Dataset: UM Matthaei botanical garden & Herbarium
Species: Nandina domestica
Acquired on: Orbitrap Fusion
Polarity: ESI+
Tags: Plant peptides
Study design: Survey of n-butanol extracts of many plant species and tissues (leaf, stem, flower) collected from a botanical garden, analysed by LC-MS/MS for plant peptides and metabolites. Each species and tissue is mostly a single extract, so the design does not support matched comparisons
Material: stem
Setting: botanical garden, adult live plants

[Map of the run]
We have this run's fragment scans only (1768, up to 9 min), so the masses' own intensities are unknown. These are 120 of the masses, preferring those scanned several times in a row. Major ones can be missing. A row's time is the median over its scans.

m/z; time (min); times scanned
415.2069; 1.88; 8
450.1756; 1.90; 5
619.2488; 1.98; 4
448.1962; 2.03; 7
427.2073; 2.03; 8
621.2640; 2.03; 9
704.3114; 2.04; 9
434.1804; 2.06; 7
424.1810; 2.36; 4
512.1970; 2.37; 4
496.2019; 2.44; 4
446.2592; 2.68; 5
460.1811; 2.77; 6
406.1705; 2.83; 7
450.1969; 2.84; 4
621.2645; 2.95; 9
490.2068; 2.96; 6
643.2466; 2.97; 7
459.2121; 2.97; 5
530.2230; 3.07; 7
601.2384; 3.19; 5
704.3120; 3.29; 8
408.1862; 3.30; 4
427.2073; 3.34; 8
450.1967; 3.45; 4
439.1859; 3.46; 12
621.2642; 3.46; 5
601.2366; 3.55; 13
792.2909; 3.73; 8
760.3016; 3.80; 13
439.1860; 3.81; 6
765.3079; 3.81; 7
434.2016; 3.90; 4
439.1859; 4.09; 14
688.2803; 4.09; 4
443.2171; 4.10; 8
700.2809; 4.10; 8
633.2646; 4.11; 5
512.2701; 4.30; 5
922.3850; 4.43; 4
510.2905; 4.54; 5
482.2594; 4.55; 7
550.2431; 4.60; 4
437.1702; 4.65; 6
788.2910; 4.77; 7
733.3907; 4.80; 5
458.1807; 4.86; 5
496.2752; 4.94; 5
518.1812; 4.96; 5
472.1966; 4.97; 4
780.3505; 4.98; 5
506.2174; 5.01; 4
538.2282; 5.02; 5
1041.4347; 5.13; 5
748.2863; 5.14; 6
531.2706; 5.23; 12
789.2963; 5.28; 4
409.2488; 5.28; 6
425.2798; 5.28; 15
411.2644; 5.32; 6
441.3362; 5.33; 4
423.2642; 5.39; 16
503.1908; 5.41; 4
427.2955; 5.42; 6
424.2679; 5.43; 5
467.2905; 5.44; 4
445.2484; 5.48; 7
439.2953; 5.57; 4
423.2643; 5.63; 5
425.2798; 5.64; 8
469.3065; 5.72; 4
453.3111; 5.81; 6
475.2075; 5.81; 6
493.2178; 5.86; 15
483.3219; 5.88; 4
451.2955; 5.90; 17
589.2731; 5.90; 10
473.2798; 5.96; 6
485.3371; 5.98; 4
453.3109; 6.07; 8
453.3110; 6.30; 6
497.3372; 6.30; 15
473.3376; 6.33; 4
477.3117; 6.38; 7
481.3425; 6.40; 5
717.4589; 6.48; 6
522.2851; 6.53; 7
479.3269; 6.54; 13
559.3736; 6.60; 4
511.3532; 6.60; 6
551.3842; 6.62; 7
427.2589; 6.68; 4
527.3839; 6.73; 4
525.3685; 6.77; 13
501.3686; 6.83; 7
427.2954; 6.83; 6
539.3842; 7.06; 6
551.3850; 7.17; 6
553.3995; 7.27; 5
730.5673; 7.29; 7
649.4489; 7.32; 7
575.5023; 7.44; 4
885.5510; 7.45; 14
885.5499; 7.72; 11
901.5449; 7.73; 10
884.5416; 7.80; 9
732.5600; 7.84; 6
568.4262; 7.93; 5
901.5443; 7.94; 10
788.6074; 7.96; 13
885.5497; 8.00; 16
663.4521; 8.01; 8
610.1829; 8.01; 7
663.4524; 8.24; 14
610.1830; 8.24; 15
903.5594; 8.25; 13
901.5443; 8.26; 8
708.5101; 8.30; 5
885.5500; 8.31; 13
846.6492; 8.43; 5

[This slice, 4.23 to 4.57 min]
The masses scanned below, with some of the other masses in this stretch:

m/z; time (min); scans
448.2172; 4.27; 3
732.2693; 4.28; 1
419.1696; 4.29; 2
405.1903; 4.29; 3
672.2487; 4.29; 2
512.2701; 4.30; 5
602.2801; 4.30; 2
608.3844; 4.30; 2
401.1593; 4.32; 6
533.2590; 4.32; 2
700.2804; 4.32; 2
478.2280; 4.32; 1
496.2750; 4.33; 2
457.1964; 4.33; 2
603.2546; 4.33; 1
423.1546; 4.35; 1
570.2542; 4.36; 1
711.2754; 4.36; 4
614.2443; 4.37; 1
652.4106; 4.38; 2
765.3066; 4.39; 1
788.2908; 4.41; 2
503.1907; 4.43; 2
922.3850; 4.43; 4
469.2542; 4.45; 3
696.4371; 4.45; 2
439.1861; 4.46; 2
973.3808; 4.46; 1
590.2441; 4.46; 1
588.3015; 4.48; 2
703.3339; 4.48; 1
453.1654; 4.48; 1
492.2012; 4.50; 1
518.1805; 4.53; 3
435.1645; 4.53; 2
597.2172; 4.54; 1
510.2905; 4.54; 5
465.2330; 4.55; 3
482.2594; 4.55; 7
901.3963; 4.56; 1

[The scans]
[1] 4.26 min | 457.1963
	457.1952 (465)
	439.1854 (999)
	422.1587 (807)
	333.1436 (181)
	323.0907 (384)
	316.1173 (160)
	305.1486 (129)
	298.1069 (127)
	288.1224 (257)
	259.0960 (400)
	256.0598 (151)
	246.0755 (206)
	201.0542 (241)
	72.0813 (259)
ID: Likely formula C24H28N2O7 ([M+H]+, ion C24H29N2O7+).
Assigned peaks:
  457.1952 C24H29N2O7+ (precursor)
  439.1854 C24H27N2O6+ (H2O lost)
  422.1587 C24H24NO6+ (H2O + NH3 lost)
  333.1436 C17H21N2O5+ (C7H8O2 lost)
  323.0907 C19H15O5+ (C5H14N2O2 lost)
  316.1173 C17H18NO5+ (C7H11NO2 lost)
  305.1486 C16H21N2O4+ (C8H8O3 lost)
  298.1069 C17H16NO4+ (C7H13NO3 lost)
  288.1224 C16H18NO4+ (C8H11NO3 lost)
  259.0960 C15H15O4+ (C9H14N2O3 lost)
  256.0598 C14H10NO4+
  246.0755 C13H12NO4+
  201.0542 C12H9O3+
  72.0813 C4H10N+

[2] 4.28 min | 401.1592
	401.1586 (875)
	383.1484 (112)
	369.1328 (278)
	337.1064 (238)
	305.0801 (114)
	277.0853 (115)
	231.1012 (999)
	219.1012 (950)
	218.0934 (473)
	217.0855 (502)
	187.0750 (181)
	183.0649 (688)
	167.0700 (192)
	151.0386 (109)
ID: Ion formula C22H25O7+; adduct and structure open.
Assigned peaks:
  401.1586 C22H25O7+ (precursor)
  383.1484 C22H23O6+ (H2O lost)
  369.1328 C21H21O6+ (CH4O lost)
  337.1064 C20H17O5+
  305.0801 C19H13O4+
  231.1012 C14H15O3+ (C8H10O4 lost)
  219.1012 C13H15O3+ (C9H10O4 lost)
  218.0934 C13H14O3+•
  217.0855 C13H13O3+ (C9H12O4 lost)
  187.0750 C12H11O2+
  183.0649 C9H11O4+
  167.0700 C9H11O3+
  151.0386 C8H7O3+

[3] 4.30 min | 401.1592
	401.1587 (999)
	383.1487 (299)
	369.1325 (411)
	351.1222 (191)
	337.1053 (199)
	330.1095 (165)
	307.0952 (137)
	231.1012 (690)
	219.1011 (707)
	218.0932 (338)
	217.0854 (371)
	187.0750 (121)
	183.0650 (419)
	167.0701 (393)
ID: Ion formula C22H25O7+; adduct and structure open.
Assigned peaks:
  401.1587 C22H25O7+ (precursor)
  383.1487 C22H23O6+ (H2O lost)
  369.1325 C21H21O6+ (CH4O lost)
  351.1222 C21H19O5+
  330.1095 C18H18O6+•
  307.0952 C19H15O4+
  231.1012 C14H15O3+ (C8H10O4 lost)
  219.1011 C13H15O3+ (C9H10O4 lost)
  218.0932 C13H14O3+•
  217.0854 C13H13O3+ (C9H12O4 lost)
  187.0750 C12H11O2+
  183.0650 C9H11O4+
  167.0701 C9H11O3+

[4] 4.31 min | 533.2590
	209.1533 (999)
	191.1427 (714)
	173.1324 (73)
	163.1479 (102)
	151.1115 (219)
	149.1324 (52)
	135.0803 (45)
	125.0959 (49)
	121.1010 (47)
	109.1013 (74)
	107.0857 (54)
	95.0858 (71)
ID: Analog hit: Eriojaposide A | CC1=CC(=O)CC(C)(C)C1C=CC(C)OC1OC(COC2OCC(O)C(O)C2O)C(O)C(O)C1O | [M+H]+ | delta +30.0106 | +CH2O. 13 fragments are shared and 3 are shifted. Likely C25H40O12, observed as [M+H]+. The scaffold is a hypothesis.
Assigned peaks:
  209.1533 C13H21O2+
  191.1427 C13H19O+
  173.1324 C13H17+
  163.1479 C12H19+
  151.1115 C10H15O+
  149.1324 C11H17+
  135.0803 C9H11O+
  125.0959 C8H13O+
  121.1010 C9H13+
  109.1013 C8H13+
  107.0857 C8H11+
  95.0858 C7H11+

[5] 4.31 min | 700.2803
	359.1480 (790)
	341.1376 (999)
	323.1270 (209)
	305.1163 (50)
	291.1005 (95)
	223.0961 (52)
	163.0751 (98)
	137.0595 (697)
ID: Tentatively Matairesinol 4'-O-beta-gentiobioside, COc1cc(CC2COC(=O)C2Cc2ccc(OC3OC(COC4OC(CO)C(O)C(O)C4O)C(O)C(O)C3O)c(OC)c2)ccc1O or a related isomer (C32H42O16, [M+NH4]+).
Assigned peaks:
  359.1480 C20H23O6+
  341.1376 C20H21O5+
  323.1270 C20H19O4+
  305.1163 C20H17O3+
  291.1005 C19H15O3+
  223.0961 C12H15O4+
  163.0751 C10H11O2+
  137.0595 C8H9O2+
Structure candidates for C32H42O16 [M+NH4]+, most likely first:
  Matairesinol 4'-O-beta-gentiobioside, COc1cc(CC2COC(=O)C2Cc2ccc(OC3OC(COC4OC(CO)C(O)C(O)C4O)C(O)C(O)C3O)c(OC)c2)ccc1O: 0.18
  COc1cc(CC2COC(=O)C2Cc2ccc(OC3OC(CO)C(O)C(O)C3O)c(OC)c2)ccc1OC1OC(CO)C(O)C(O)C1O: 0.05
  not listed: 0.77

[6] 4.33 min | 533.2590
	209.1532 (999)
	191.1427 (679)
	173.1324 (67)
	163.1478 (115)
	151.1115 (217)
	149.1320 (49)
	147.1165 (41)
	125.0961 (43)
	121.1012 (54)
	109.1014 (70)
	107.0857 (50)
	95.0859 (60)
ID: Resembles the [M+H]+ spectrum of Salvionoside B (CC1=CC(=O)CC(C)(C)C1C=CC(C)OC1OC(CO)C(O)C(O)C1OC1OCC(O)(CO)C1O, m/z 503.2487); the precursor differs by +CH2O. 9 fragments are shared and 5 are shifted. So [M+H]+ of C25H40O12. The scaffold is a hypothesis.
Assigned peaks:
  209.1532 C13H21O2+
  191.1427 C13H19O+
  173.1324 C13H17+
  163.1478 C12H19+
  151.1115 C10H15O+
  149.1320 C11H17+
  121.1012 C9H13+
  109.1014 C8H13+
  107.0857 C8H11+

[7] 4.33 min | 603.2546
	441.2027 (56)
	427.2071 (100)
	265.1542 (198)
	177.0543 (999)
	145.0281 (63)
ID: Likely formula C30H38N2O11 ([M+H]+, ion C30H39N2O11+).
Assigned peaks:
  441.2027 C24H29N2O6+ (C6H10O5 lost)
  427.2071 C20H31N2O8+ (C10H8O3 lost)
  265.1542 C14H21N2O3+
  145.0281 C9H5O2+
Structure candidates for C30H38N2O11 [M+H]+, most likely first:
  COc1cc(C=CC(=O)NCCCCNC(=O)C=Cc2ccc(OC3OC(CO)C(O)C(O)C3O)c(OC)c2)ccc1O (in silico): 0.16
  not listed: 0.84

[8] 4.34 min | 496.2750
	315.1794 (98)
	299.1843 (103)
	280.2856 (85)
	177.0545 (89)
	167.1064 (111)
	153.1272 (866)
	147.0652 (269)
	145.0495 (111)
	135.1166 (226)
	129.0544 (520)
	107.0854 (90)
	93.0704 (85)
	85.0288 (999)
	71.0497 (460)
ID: Likely formula C22H38O11 ([M+NH4]+, ion C22H42NO11+).
Assigned peaks:
  315.1794 C16H27O6+ (C6H15NO5 lost)
  299.1843 C16H27O5+ (C6H15NO6 lost)
  167.1064 C10H15O2+
  153.1272 C10H17O+
  147.0652 C6H11O4+
  145.0495 C6H9O4+
  135.1166 C10H15+
  129.0544 C6H9O3+
  107.0854 C8H11+
  93.0704 C7H9+
  85.0288 C4H5O2+
  71.0497 C4H7O+

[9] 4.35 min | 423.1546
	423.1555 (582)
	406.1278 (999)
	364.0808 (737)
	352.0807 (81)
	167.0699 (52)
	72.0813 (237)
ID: Precursor loses NH3 to 406.1278, C3H9N to 364.0808. Ranked ion formulas (unconfirmed): C23H23N2O6+, score 0.72; C21H25F2N2O3S+, score 0.16; C15H27N4O8S+, score 0.09. Assuming C23H23N2O6+: fragment formulas: 406.1278 C23H20NO6+, 364.0808 C20H14NO6+, 352.0807 C19H14NO6+, 167.0699 C9H11O3+, 72.0813 C4H10N+.

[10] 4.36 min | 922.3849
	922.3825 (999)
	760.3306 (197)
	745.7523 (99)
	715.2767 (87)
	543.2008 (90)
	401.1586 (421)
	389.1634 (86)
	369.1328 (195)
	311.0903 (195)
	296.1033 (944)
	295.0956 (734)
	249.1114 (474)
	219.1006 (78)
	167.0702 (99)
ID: Likely formula C48H59NO17 ([M+H]+, ion C48H60NO17+).
Assigned peaks:
  922.3825 C48H60NO17+ (precursor)
  760.3306 C42H50NO12+ (C6H10O5 lost)
  715.2767 C40H43O12+
  543.2008 C32H31O8+
  401.1586 C22H25O7+
  369.1328 C21H21O6+
  311.0903 C18H15O5+
  296.1033 C18H16O4+•
  295.0956 C18H15O4+
  249.1114 C14H17O4+
  219.1006 C13H15O3+
  167.0702 C9H11O3+

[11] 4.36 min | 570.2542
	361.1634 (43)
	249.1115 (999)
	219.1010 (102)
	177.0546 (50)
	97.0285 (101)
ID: Likely formula C27H36O12 ([M+NH4]+, ion C27H40NO12+).
Assigned peaks:
  361.1634 C20H25O6+
  249.1115 C14H17O4+
  219.1010 C13H15O3+
  97.0285 C5H5O2+

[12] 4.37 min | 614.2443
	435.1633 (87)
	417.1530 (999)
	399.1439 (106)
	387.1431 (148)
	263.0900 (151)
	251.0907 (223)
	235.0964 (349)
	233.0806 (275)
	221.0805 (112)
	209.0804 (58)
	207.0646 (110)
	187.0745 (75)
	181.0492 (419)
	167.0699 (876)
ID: Tentatively COc1cc(C(=O)C2COC(c3cc(OC)c(OC4OC(CO)C(O)C(O)C4O)c(OC)c3)C2CO)cc(OC)c1O or a related isomer (C28H36O14, [M+NH4]+).
Assigned peaks:
  435.1633 C22H27O9+ (C6H13NO5 lost)
  417.1530 C22H25O8+ (C6H15NO6 lost)
  387.1431 C21H23O7+
  251.0907 C13H15O5+
  235.0964 C13H15O4+
  233.0806 C13H13O4+
  221.0805 C12H13O4+
  209.0804 C11H13O4+
  207.0646 C11H11O4+
  187.0745 C12H11O2+
  181.0492 C9H9O4+
  167.0699 C9H11O3+

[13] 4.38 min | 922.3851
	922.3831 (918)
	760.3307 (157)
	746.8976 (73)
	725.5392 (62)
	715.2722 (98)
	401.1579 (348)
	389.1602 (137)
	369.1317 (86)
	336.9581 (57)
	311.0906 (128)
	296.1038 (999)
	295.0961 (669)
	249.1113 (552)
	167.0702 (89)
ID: Likely formula C48H59NO17 ([M+H]+, ion C48H60NO17+).
Assigned peaks:
  922.3831 C48H60NO17+ (precursor)
  760.3307 C42H50NO12+ (C6H10O5 lost)
  715.2722 C40H43O12+
  401.1579 C22H25O7+
  389.1602 C21H25O7+
  369.1317 C21H21O6+
  311.0906 C18H15O5+
  296.1038 C18H16O4+•
  295.0961 C18H15O4+
  249.1113 C14H17O4+
  167.0702 C9H11O3+

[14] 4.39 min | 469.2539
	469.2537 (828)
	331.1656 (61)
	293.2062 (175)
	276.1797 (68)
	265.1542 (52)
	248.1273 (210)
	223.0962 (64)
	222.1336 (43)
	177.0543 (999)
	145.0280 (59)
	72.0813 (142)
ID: Ranked ion formulas (unconfirmed): C23H37N2O8+, score 0.78. Assuming C23H37N2O8+: assigned product ions: 293.2062 C13H29N2O5+, 276.1797 C13H26NO5+, 265.1542 C14H21N2O3+, 248.1273 C14H18NO3+, 223.0962 C12H15O4+, 222.1336 C9H20NO5+, 145.0280 C9H5O2+, 72.0813 C4H10N+.

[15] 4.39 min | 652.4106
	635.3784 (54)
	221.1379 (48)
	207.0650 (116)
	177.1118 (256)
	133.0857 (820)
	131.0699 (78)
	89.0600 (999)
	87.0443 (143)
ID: C28H58O15, [M+NH4]+: HO-PEG14-OH or an isomer (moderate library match). OCCOCCOCCOCCOCCOCCOCCOCCOCCOCCOCCOCCOCCOCCO.
Assigned peaks:
  221.1379 C10H21O5+
  177.1118 C8H17O4+
  133.0857 C6H13O3+
  131.0699 C6H11O3+
  89.0600 C4H9O2+
  87.0443 C4H7O2+

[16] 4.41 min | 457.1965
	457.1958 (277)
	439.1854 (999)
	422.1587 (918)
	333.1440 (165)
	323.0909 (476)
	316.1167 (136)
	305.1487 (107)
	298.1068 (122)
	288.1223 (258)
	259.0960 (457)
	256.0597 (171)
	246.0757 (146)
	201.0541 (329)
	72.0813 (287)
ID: Likely formula C24H28N2O7 ([M+H]+, ion C24H29N2O7+).
Assigned peaks:
  457.1958 C24H29N2O7+ (precursor)
  439.1854 C24H27N2O6+ (H2O lost)
  422.1587 C24H24NO6+ (H2O + NH3 lost)
  333.1440 C17H21N2O5+ (C7H8O2 lost)
  323.0909 C19H15O5+ (C5H14N2O2 lost)
  316.1167 C17H18NO5+ (C7H11NO2 lost)
  305.1487 C16H21N2O4+ (C8H8O3 lost)
  298.1068 C17H16NO4+ (C7H13NO3 lost)
  288.1223 C16H18NO4+ (C8H11NO3 lost)
  259.0960 C15H15O4+ (C9H14N2O3 lost)
  256.0597 C14H10NO4+
  246.0757 C13H12NO4+
  201.0541 C12H9O3+
  72.0813 C4H10N+

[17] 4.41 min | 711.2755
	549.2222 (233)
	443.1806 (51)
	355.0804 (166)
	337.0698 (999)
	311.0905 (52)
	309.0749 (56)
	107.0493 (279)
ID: Precursor loses C6H10O5 to 549.2222. Small ions: 107.0493 C7H7O+. Ranked ion formulas (unconfirmed): C36H43N2O13+, score 0.29.

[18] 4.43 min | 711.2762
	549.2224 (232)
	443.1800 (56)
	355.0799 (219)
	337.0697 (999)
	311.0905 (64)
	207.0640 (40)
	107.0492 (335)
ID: Precursor loses C6H10O5 to 549.2224. Small ions: 107.0492 C7H7O+.

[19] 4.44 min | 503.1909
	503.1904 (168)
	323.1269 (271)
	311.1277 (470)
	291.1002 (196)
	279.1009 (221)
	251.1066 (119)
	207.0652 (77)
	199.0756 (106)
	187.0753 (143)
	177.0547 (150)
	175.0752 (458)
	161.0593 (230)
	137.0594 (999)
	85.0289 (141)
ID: Ion formula C26H31O10+; adduct and structure open.
Assigned peaks:
  503.1904 C26H31O10+ (precursor)
  323.1269 C20H19O4+ (C6H12O6 lost)
  311.1277 C19H19O4+ (C7H12O6 lost)
  291.1002 C19H15O3+
  279.1009 C18H15O3+
  251.1066 C17H15O2+
  207.0652 C11H11O4+
  199.0756 C13H11O2+
  187.0753 C12H11O2+
  175.0752 C11H11O2+
  161.0593 C10H9O2+
  137.0594 C8H9O2+
  85.0289 C4H5O2+

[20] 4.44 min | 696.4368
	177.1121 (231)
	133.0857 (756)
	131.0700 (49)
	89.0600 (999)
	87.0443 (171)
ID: [M+NH4]+ of C30H62O16, probably HO-PEG15-OH, OCCOCCOCCOCCOCCOCCOCCOCCOCCOCCOCCOCCOCCOCCOCCO. Class: Organooxygen compounds.
Assigned peaks:
  177.1121 C8H17O4+
  133.0857 C6H13O3+
  131.0700 C6H11O3+
  89.0600 C4H9O2+
  87.0443 C4H7O2+
Structure candidates for C30H62O16 [M+NH4]+, most likely first:
  HO-PEG15-OH, OCCOCCOCCOCCOCCOCCOCCOCCOCCOCCOCCOCCOCCOCCOCCO: 0.89
  not listed: 0.11

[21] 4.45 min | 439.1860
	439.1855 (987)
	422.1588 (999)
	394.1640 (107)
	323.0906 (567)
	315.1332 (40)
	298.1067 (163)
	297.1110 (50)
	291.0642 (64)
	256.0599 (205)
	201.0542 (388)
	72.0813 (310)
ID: Likely formula C24H26N2O6 ([M+H]+, ion C24H27N2O6+).
Assigned peaks:
  439.1855 C24H27N2O6+ (precursor)
  422.1588 C24H24NO6+ (NH3 lost)
  394.1640 C23H24NO5+ (CH3NO lost)
  323.0906 C19H15O5+ (C5H12N2O lost)
  315.1332 C17H19N2O4+ (C7H8O2 lost)
  298.1067 C17H16NO4+ (C7H11NO2 lost)
  297.1110 C18H17O4+ (C6H10N2O2 lost)
  291.0642 C18H11O4+ (C6H16N2O2 lost)
  256.0599 C14H10NO4+ (C10H17NO2 lost)
  201.0542 C12H9O3+
  72.0813 C4H10N+

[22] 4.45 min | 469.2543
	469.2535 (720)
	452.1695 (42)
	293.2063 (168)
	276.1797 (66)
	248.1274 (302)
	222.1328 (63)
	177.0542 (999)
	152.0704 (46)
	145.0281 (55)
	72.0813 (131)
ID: Ranked ion formulas (unconfirmed): C23H37N2O8+, score 0.83. Assuming C23H37N2O8+: assigned product ions: 293.2063 C13H29N2O5+, 276.1797 C13H26NO5+, 248.1274 C14H18NO3+, 222.1328 C9H20NO5+, 152.0704 C8H10NO2+, 145.0281 C9H5O2+, 72.0813 C4H10N+.

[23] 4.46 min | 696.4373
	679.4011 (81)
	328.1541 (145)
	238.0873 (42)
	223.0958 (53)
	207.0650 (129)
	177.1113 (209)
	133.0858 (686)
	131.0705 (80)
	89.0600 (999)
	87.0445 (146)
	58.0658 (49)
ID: [M+NH4]+ of C30H62O16, probably HO-PEG15-OH, OCCOCCOCCOCCOCCOCCOCCOCCOCCOCCOCCOCCOCCOCCOCCO.
Assigned peaks:
  328.1541 C19H22NO4+
  223.0958 C12H15O4+
  207.0650 C11H11O4+
  177.1113 C8H17O4+
  133.0858 C6H13O3+
  131.0705 C6H11O3+
  89.0600 C4H9O2+
  87.0445 C4H7O2+
Structure candidates for C30H62O16 [M+NH4]+, most likely first:
  HO-PEG15-OH, OCCOCCOCCOCCOCCOCCOCCOCCOCCOCCOCCOCCOCCOCCOCCO: 0.86
  not listed: 0.14

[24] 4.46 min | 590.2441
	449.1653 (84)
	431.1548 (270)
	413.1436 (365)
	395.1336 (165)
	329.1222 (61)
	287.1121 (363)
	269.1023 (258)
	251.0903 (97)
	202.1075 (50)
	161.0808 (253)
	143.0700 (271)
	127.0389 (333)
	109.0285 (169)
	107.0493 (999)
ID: Best ion formula, uncertain: C26H40NO14+.
Assigned peaks:
  449.1653 C19H29O12+ (C7H11NO2 lost)
  431.1548 C19H27O11+ (C7H13NO3 lost)
  413.1436 C19H25O10+ (C7H15NO4 lost)
  395.1336 C19H23O9+ (C7H17NO5 lost)
  329.1222 C15H21O8+
  287.1121 C13H19O7+
  269.1023 C13H17O6+
  251.0903 C13H15O5+
  202.1075 C9H16NO4+
  161.0808 C7H13O4+
  143.0700 C7H11O3+
  127.0389 C6H7O3+
  109.0285 C6H5O2+
  107.0493 C7H7O+

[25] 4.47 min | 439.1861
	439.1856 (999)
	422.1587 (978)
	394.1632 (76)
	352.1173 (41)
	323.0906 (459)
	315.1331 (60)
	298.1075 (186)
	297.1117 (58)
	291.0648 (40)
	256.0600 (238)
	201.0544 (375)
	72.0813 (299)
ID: Likely formula C24H26N2O6 ([M+H]+, ion C24H27N2O6+).
Assigned peaks:
  439.1856 C24H27N2O6+ (precursor)
  422.1587 C24H24NO6+ (NH3 lost)
  394.1632 C23H24NO5+ (CH3NO lost)
  352.1173 C20H18NO5+ (C4H9NO lost)
  323.0906 C19H15O5+ (C5H12N2O lost)
  315.1331 C17H19N2O4+ (C7H8O2 lost)
  298.1075 C17H16NO4+ (C7H11NO2 lost)
  297.1117 C18H17O4+ (C6H10N2O2 lost)
  291.0648 C18H11O4+ (C6H16N2O2 lost)
  256.0600 C14H10NO4+ (C10H17NO2 lost)
  201.0544 C12H9O3+
  72.0813 C4H10N+

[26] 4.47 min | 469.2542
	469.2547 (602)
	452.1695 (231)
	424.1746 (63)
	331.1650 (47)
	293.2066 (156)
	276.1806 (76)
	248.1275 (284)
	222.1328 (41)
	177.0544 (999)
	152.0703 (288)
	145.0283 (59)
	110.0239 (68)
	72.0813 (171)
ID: Small ions: 152.0703 C8H10NO2+, 110.0239 C5H4NO2+. Ranked ion formulas (unconfirmed): C23H37N2O8+, score 0.28.

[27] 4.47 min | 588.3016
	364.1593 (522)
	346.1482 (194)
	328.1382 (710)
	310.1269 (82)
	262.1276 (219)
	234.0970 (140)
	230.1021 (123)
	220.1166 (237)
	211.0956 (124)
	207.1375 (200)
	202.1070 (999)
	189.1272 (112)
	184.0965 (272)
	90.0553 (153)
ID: Ion formula C28H46NO12+; adduct and structure open.
Assigned peaks:
  364.1593 C15H26NO9+
  346.1482 C15H24NO8+
  328.1382 C15H22NO7+
  262.1276 C11H20NO6+
  234.0970 C9H16NO6+
  230.1021 C10H16NO5+
  211.0956 C11H15O4+
  207.1375 C13H19O2+
  202.1070 C9H16NO4+
  189.1272 C13H17O+
  184.0965 C9H14NO3+
  90.0553 C3H8NO2+

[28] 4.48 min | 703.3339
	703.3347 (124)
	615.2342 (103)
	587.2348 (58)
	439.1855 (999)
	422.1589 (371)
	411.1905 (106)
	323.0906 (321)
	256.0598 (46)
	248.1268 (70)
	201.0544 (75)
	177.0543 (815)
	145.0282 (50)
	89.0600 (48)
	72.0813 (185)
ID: Likely formula C38H46N4O9 ([M+H]+, ion C38H47N4O9+).
Assigned peaks:
  703.3347 C38H47N4O9+ (precursor)
  615.2342 C34H35N2O9+ (C4H12N2 lost)
  439.1855 C24H27N2O6+
  422.1589 C24H24NO6+
  411.1905 C23H27N2O5+
  323.0906 C19H15O5+
  256.0598 C14H10NO4+
  201.0544 C12H9O3+
  145.0282 C9H5O2+
  72.0813 C4H10N+

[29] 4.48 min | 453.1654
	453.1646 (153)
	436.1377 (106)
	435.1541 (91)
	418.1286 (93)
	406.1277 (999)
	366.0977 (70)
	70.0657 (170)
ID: Ion C24H25N2O7+; neutral C24H24N2O7, RDBE 14; structure open.
Assigned peaks:
  453.1646 C24H25N2O7+ (precursor)
  436.1377 C24H22NO7+ (NH3 lost)
  435.1541 C24H23N2O6+ (H2O lost)
  418.1286 C24H20NO6+ (H2O + NH3 lost)
  406.1277 C23H20NO6+ (CH5NO lost)
  366.0977 C20H16NO6+ (C4H9NO lost)
  70.0657 C4H8N+

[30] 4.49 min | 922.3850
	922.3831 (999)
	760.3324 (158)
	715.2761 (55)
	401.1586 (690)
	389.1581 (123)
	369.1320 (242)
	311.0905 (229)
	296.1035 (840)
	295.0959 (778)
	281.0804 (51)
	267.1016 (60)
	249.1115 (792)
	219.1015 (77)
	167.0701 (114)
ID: Likely formula C48H59NO17 ([M+H]+, ion C48H60NO17+).
Assigned peaks:
  922.3831 C48H60NO17+ (precursor)
  760.3324 C42H50NO12+ (C6H10O5 lost)
  715.2761 C40H43O12+
  401.1586 C22H25O7+
  389.1581 C21H25O7+
  369.1320 C21H21O6+
  311.0905 C18H15O5+
  296.1035 C18H16O4+•
  295.0959 C18H15O4+
  281.0804 C17H13O4+
  267.1016 C17H15O3+
  249.1115 C14H17O4+
  219.1015 C13H15O3+
  167.0701 C9H11O3+

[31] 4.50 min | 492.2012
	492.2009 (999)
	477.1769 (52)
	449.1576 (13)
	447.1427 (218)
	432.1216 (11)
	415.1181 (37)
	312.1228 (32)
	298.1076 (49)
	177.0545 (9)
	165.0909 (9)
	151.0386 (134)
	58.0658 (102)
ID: Best ion formula, uncertain: C28H30NO7+. A better scan would help confirm this.
Assigned peaks:
  492.2009 C28H30NO7+ (precursor)
  477.1769 C27H27NO7+•
  449.1576 C26H25O7+ (C2H5N lost)
  447.1427 C26H23O7+ (C2H7N lost)
  415.1181 C25H19O6+
  312.1228 C18H18NO4+ (C10H12O3 lost)
  298.1076 C17H16NO4+ (C11H14O3 lost)
  165.0909 C10H13O2+
  151.0386 C8H7O3+
  58.0658 C3H8N+

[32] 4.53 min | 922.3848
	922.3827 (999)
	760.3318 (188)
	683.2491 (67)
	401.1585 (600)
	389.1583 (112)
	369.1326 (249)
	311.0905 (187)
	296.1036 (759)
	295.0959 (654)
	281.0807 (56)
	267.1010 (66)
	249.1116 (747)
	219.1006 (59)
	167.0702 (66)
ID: Likely formula C48H59NO17 ([M+H]+, ion C48H60NO17+).
Assigned peaks:
  922.3827 C48H60NO17+ (precursor)
  760.3318 C42H50NO12+ (C6H10O5 lost)
  683.2491 C39H39O11+
  401.1585 C22H25O7+
  389.1583 C21H25O7+
  369.1326 C21H21O6+
  311.0905 C18H15O5+
  296.1036 C18H16O4+•
  295.0959 C18H15O4+
  281.0807 C17H13O4+
  267.1010 C17H15O3+
  249.1116 C14H17O4+
  219.1006 C13H15O3+
  167.0702 C9H11O3+

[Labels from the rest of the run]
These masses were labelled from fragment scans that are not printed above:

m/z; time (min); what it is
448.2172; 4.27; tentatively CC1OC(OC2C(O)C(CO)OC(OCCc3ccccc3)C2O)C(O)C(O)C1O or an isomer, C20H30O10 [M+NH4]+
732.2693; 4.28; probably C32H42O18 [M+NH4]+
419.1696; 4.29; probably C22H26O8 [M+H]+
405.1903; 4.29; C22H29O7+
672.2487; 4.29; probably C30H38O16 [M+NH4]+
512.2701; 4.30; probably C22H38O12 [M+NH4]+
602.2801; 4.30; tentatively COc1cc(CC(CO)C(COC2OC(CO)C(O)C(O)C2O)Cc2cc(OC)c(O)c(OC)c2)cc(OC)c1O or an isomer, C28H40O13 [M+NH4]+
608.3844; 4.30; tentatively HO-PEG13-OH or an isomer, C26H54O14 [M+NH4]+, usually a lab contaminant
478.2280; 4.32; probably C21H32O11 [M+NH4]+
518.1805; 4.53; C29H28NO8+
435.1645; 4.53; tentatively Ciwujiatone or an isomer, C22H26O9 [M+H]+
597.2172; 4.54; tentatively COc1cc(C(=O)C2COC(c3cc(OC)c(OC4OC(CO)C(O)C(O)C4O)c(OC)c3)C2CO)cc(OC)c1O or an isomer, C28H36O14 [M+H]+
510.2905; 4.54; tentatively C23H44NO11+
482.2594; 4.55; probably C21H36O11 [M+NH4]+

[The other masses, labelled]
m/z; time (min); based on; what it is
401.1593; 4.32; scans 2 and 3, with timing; probably [M+H-H2O]+ of the molecule that gives 419.1696 (C22H26O8)
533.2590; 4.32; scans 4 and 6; probably C25H40O12 [M+H]+
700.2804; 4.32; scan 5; tentatively Matairesinol 4'-O-beta-gentiobioside or an isomer, C32H42O16 [M+NH4]+
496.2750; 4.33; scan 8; probably C22H38O11 [M+NH4]+
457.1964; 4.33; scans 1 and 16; probably C24H28N2O7 [M+H]+
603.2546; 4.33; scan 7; probably C30H38N2O11 [M+H]+
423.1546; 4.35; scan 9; not assigned
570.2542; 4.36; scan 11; probably C27H36O12 [M+NH4]+
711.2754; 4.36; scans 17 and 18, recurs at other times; not assigned (perhaps background, or a peak's tail)
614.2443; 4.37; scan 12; tentatively COc1cc(C(=O)C2COC(c3cc(OC)c(OC4OC(CO)C(O)C(O)C4O)c(OC)c3)C2CO)cc(OC)c1O or an isomer, C28H36O14 [M+NH4]+
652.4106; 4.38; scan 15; tentatively HO-PEG14-OH or an isomer, C28H58O15 [M+NH4]+, usually a lab contaminant
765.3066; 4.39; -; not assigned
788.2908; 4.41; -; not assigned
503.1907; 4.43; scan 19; C26H31O10+
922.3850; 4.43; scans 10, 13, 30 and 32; probably C48H59NO17 [M+H]+
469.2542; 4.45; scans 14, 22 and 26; not assigned
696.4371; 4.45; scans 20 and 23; likely HO-PEG15-OH, C30H62O16 [M+NH4]+, usually a lab contaminant
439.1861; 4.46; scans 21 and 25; probably C24H26N2O6 [M+H]+
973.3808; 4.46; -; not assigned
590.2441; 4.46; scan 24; tentatively C26H40NO14+
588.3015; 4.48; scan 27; C28H46NO12+
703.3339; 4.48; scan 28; probably C38H46N4O9 [M+H]+
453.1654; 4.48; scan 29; C24H25N2O7+
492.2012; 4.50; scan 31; tentatively C28H30NO7+
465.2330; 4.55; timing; probably [M+H]+ of the molecule that gives 482.2594 (C21H36O11)
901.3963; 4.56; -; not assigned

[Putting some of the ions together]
- At 4.29 min, 2 masses probably come from one molecule, C22H26O8: 419.1696 [M+H]+ and 401.1593 [M+H-H2O]+.
- At 4.55 min, 2 masses probably come from one molecule, C21H36O11: 482.2594 [M+NH4]+ and 465.2330 [M+H]+.